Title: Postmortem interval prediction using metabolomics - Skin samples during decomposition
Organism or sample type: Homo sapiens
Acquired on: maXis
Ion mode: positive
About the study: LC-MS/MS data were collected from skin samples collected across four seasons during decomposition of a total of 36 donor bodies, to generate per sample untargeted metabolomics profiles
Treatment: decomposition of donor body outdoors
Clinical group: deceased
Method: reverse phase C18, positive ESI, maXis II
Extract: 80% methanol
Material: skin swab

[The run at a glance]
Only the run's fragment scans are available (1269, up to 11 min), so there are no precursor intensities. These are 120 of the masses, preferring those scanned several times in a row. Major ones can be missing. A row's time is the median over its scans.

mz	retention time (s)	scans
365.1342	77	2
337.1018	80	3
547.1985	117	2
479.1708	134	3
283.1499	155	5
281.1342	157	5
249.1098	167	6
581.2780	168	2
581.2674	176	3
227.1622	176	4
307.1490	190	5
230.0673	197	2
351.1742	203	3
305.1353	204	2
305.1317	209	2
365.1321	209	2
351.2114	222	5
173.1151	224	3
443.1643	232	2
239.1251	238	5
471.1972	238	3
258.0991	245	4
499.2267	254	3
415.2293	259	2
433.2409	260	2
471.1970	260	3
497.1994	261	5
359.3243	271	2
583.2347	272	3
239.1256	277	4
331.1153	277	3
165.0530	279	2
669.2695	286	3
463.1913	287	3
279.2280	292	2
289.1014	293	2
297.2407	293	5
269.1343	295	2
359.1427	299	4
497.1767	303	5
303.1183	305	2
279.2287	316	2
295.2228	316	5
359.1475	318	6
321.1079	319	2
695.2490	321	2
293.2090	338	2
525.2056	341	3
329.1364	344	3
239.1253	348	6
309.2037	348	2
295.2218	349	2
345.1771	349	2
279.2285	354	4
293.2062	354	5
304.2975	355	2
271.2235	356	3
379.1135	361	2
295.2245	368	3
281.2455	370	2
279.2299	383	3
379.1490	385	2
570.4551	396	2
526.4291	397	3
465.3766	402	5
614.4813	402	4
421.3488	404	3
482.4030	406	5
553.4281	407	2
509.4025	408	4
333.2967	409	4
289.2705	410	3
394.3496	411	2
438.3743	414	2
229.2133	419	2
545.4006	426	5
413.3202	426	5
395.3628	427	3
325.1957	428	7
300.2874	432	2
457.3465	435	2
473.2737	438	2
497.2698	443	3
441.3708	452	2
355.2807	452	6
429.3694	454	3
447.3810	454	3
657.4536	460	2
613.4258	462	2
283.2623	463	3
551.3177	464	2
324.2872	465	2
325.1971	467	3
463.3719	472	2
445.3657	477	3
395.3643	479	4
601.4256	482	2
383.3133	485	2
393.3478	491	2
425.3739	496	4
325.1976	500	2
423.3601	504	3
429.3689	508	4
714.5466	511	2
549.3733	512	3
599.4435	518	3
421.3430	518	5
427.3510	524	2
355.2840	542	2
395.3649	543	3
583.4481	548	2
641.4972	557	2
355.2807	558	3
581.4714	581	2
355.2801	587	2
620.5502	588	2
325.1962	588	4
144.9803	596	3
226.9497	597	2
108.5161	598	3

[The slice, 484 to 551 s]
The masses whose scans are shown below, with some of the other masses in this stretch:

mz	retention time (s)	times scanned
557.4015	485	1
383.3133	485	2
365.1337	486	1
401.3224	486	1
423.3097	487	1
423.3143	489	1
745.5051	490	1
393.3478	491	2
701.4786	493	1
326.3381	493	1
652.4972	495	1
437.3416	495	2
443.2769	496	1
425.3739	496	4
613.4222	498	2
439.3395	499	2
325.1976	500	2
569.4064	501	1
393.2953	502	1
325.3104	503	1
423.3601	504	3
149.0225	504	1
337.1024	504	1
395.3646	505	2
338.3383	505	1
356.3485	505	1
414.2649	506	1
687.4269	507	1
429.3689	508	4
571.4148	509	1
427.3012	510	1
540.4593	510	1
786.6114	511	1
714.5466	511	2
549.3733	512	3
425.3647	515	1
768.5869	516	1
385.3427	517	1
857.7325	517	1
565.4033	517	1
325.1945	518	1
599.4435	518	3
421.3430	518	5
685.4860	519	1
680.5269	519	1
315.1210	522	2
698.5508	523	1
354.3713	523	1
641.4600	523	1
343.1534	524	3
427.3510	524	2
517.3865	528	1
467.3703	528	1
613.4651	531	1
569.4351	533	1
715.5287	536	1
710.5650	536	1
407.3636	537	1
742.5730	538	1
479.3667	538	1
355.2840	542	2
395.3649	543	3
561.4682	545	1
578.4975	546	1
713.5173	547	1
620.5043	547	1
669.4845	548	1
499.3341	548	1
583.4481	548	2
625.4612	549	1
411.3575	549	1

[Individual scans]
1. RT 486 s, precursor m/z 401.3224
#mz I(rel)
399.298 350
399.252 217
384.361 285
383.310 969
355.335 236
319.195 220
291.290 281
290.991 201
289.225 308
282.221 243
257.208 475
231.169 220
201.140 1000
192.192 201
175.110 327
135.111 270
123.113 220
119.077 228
Losses from the precursor: H2O to 383.310. Fragments with one fitting formula: 135.111 C5H15N2O2+.

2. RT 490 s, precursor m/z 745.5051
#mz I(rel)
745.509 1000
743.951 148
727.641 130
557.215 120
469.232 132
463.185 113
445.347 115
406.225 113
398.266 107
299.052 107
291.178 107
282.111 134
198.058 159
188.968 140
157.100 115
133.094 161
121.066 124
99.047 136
Ion formula C38H74NaO12+; adduct and structure open. Another ion of the same compound would help confirm this.

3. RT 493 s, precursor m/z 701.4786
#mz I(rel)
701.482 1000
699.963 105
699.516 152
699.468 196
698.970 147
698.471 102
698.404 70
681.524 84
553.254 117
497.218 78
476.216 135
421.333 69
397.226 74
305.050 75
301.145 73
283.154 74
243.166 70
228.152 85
Ion formula C36H70NaO11+; adduct and structure open. Another ion of the same compound would help confirm this.

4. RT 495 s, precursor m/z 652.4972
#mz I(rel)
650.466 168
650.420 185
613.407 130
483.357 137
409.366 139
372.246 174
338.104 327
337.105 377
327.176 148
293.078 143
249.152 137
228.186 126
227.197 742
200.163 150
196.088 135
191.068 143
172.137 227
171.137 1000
Tentative composition C34H70NO10+. A better scan would help confirm this.

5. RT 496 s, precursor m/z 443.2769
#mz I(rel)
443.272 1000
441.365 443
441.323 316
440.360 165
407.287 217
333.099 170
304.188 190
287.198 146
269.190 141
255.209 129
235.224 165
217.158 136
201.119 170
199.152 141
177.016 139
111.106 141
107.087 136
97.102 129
Fragments with one fitting formula: 107.087 C8H11+, 97.102 C7H13+.

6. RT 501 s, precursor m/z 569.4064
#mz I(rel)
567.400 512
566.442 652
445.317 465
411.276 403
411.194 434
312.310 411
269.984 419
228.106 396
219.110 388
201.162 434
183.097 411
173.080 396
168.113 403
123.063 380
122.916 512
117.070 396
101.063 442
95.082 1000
Tentative composition C30H58NaO8+. Another ion of the same compound would help confirm this.

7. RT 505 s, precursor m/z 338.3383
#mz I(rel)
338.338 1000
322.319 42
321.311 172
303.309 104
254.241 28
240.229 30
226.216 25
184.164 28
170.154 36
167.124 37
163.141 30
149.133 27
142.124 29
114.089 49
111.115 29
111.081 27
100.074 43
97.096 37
Losses from the precursor: NH3 to 321.311. Fragments with one fitting formula: 111.115 C8H15+.

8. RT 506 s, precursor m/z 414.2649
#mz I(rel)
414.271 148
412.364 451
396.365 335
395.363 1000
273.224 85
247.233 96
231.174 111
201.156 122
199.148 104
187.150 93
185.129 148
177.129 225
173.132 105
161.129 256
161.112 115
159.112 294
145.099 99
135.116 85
No confident match or formula.

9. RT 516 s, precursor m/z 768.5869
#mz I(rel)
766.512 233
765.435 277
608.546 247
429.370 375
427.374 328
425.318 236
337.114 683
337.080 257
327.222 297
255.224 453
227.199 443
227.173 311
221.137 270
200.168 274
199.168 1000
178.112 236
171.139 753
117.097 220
Tentative composition C44H82NO9+. A better scan would help confirm this. Confidence 0.68.

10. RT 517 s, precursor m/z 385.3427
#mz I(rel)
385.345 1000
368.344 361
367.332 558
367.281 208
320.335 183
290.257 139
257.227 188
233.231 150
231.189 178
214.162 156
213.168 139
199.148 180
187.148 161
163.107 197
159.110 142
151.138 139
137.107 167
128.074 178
Ion formula C27H45O+; adduct and structure open. A better scan would help confirm this.

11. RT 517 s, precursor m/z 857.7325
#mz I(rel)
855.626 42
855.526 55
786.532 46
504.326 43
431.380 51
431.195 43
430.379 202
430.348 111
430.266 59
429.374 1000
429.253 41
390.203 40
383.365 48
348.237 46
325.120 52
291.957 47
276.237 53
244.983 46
Tentative composition C58H97O4+. Another ion of the same compound would help confirm this. Confidence 0.85.

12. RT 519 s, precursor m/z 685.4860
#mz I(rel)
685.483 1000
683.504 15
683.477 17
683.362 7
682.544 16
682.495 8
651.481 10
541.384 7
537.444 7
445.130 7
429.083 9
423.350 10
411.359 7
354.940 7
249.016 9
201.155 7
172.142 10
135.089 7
Tentative composition C36H70NaO10+. Another ion of the same compound would help confirm this.

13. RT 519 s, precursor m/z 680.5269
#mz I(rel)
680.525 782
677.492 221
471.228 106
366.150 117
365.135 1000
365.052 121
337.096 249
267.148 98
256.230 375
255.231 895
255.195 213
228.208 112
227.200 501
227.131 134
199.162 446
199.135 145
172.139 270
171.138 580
Tentative composition C36H74NO10+. A better scan would help confirm this. Confidence 0.87.

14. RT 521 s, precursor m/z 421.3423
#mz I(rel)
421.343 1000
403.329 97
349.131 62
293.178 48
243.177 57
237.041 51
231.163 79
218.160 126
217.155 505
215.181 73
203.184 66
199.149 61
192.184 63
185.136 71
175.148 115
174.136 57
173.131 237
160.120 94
Tentative composition C30H45O+. A better scan would help confirm this.

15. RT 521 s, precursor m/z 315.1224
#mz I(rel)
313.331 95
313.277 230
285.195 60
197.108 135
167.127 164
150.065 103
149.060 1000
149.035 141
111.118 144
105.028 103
Ion formula C18H19O5+; adduct and structure open. A better scan would help confirm this.

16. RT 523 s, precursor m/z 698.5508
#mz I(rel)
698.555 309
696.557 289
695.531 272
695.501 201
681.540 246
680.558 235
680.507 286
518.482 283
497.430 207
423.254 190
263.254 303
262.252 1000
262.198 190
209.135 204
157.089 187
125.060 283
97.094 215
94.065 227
Tentative composition C40H76NO8+. A better scan would help confirm this. Some main peaks are unassigned, so the spectrum may be mixed.

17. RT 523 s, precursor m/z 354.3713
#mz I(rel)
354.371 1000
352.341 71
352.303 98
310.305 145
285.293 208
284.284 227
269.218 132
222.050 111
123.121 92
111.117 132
Ion formula C23H48NO+; adduct and structure open. A better scan would help confirm this.

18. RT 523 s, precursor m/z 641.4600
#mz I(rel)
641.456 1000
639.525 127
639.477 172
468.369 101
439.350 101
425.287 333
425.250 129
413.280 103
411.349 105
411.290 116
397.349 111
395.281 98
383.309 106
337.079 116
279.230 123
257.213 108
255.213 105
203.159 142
Ion formula C34H66NaO9+; adduct and structure open. Another ion of the same compound would help confirm this.

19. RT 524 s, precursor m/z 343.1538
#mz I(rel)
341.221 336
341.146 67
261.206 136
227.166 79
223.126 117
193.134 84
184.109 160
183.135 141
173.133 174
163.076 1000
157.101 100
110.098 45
Tentatively Di(propylene glycol) dibenzoate, CC(COCC(C)OC(=O)c1ccccc1)OC(=O)c1ccccc1 (C20H22O5, [M+H]+). Confidence 0.57. Likely class: Benzene and substituted derivatives. A better scan would help confirm this.
Candidates for C20H22O5 [M+H]+, with the chance of each:
  Di(propylene glycol) dibenzoate, CC(COCC(C)OC(=O)c1ccccc1)OC(=O)c1ccccc1: 0.57
  2-(2-benzoyloxypropoxy)propyl benzoate, CC(COC(=O)c1ccccc1)OCC(C)OC(=O)c1ccccc1: 0.10
  3-(3-benzoyloxypropoxy)propyl benzoate, O=C(OCCCOCCCOC(=O)c1ccccc1)c1ccccc1: 0.09
  2-(1-benzoyloxypropan-2-yloxy)propyl benzoate, CC(COC(=O)c1ccccc1)OC(C)COC(=O)c1ccccc1: 0.08
  other: 0.16

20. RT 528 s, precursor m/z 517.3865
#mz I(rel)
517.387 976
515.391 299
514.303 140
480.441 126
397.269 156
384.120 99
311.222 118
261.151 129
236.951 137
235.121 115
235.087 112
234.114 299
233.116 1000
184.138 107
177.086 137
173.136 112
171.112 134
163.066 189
Ion formula C30H54NaO5+; adduct and structure open. A better scan would help confirm this.

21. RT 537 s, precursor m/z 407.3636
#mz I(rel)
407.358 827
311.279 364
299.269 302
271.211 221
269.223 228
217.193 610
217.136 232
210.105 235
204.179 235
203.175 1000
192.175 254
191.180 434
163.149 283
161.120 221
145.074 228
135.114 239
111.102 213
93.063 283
Ranked ion formulas (unconfirmed): C25H47N2O2+ 0.29. Fragments with one fitting formula: 163.149 C12H19+.

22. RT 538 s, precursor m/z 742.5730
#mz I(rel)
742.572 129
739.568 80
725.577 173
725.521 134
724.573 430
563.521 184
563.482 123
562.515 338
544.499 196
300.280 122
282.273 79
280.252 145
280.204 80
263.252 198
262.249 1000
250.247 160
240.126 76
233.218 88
Ion formula C42H80NO9+; adduct and structure open.

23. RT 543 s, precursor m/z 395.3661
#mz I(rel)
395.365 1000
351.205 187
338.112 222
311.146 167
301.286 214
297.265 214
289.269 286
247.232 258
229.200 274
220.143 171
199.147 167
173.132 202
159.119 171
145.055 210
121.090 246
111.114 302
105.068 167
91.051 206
Tentative composition C29H47+. A better scan would help confirm this. Some main peaks are unassigned, so the spectrum may be mixed.

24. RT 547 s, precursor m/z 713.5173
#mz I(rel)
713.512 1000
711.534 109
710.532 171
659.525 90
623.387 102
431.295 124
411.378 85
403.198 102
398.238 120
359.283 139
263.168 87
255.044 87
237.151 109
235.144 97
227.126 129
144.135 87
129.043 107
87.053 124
Tentative composition C38H74NaO10+. Another ion of the same compound would help confirm this.

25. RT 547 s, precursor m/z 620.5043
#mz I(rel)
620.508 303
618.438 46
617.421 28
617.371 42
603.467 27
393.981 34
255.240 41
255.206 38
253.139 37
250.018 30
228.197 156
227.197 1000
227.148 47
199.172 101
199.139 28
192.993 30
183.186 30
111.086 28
Ion formula C34H70NO8+; adduct and structure open. A better scan would help confirm this. Some main peaks are unassigned, so the spectrum may be mixed.

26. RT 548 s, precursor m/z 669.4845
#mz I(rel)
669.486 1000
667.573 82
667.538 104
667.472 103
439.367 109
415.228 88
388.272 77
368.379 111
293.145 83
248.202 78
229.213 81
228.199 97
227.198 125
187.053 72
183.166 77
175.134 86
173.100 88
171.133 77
Tentative composition C36H70NaO9+. Another ion of the same compound would help confirm this.

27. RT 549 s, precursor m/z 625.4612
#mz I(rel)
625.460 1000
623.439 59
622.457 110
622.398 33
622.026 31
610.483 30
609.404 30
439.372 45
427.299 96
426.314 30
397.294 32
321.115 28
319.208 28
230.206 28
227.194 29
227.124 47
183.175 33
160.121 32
Tentative composition C34H66NaO8+. Another ion of the same compound would help confirm this.

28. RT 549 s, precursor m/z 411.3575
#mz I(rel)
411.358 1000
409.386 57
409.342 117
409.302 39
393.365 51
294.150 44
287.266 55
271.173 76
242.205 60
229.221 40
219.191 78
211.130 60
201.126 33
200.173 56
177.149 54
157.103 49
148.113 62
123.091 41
Tentative composition C29H47O+. A better scan would help confirm this.

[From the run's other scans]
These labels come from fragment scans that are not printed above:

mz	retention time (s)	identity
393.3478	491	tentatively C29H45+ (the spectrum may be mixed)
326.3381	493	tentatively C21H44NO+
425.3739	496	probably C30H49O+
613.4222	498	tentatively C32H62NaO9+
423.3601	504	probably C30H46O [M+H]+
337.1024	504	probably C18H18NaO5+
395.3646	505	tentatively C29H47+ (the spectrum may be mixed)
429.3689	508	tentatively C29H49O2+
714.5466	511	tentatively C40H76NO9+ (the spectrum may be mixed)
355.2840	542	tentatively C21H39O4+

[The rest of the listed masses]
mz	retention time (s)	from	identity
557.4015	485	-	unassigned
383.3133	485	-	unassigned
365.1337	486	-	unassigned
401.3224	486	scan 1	unassigned
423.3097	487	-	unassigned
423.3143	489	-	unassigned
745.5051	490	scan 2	probably C38H74NaO12+
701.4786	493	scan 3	probably C36H70NaO11+
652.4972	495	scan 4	tentatively C34H70NO10+
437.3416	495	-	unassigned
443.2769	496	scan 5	unassigned
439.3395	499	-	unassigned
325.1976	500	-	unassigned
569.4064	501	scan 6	tentatively C30H58NaO8+
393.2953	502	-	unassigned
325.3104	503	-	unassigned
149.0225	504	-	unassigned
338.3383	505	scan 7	unassigned
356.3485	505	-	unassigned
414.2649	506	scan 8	unassigned
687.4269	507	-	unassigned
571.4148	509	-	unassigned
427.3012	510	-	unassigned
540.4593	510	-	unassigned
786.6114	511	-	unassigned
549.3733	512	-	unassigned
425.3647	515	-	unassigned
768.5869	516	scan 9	tentatively C44H82NO9+
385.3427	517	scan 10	probably C27H45O+
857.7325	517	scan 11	tentatively C58H97O4+
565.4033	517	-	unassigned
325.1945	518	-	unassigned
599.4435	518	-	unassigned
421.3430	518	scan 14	tentatively C30H45O+
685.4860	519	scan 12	tentatively C36H70NaO10+
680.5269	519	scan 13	tentatively C36H74NO10+
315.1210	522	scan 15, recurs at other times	probably C18H19O5+ (perhaps background, or a peak's tail)
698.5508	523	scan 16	tentatively C40H76NO8+ (the spectrum may be mixed)
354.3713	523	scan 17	probably C23H48NO+
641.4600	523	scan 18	probably C34H66NaO9+
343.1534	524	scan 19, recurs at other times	tentatively Di(propylene glycol) dibenzoate, C20H22O5 [M+H]+, usually a lab contaminant (perhaps background, or a peak's tail)
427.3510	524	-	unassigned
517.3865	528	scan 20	probably C30H54NaO5+
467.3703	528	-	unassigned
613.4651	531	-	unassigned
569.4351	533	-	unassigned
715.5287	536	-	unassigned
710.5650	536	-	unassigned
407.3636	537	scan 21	unassigned
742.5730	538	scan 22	probably C42H80NO9+
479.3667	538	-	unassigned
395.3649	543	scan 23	tentatively C29H47+ (the spectrum may be mixed)
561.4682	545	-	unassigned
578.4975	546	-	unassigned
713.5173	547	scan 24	tentatively C38H74NaO10+
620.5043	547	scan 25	probably C34H70NO8+ (the spectrum may be mixed)
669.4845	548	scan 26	tentatively C36H70NaO9+
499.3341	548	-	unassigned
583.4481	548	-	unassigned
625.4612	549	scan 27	tentatively C34H66NaO8+
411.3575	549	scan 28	tentatively C29H47O+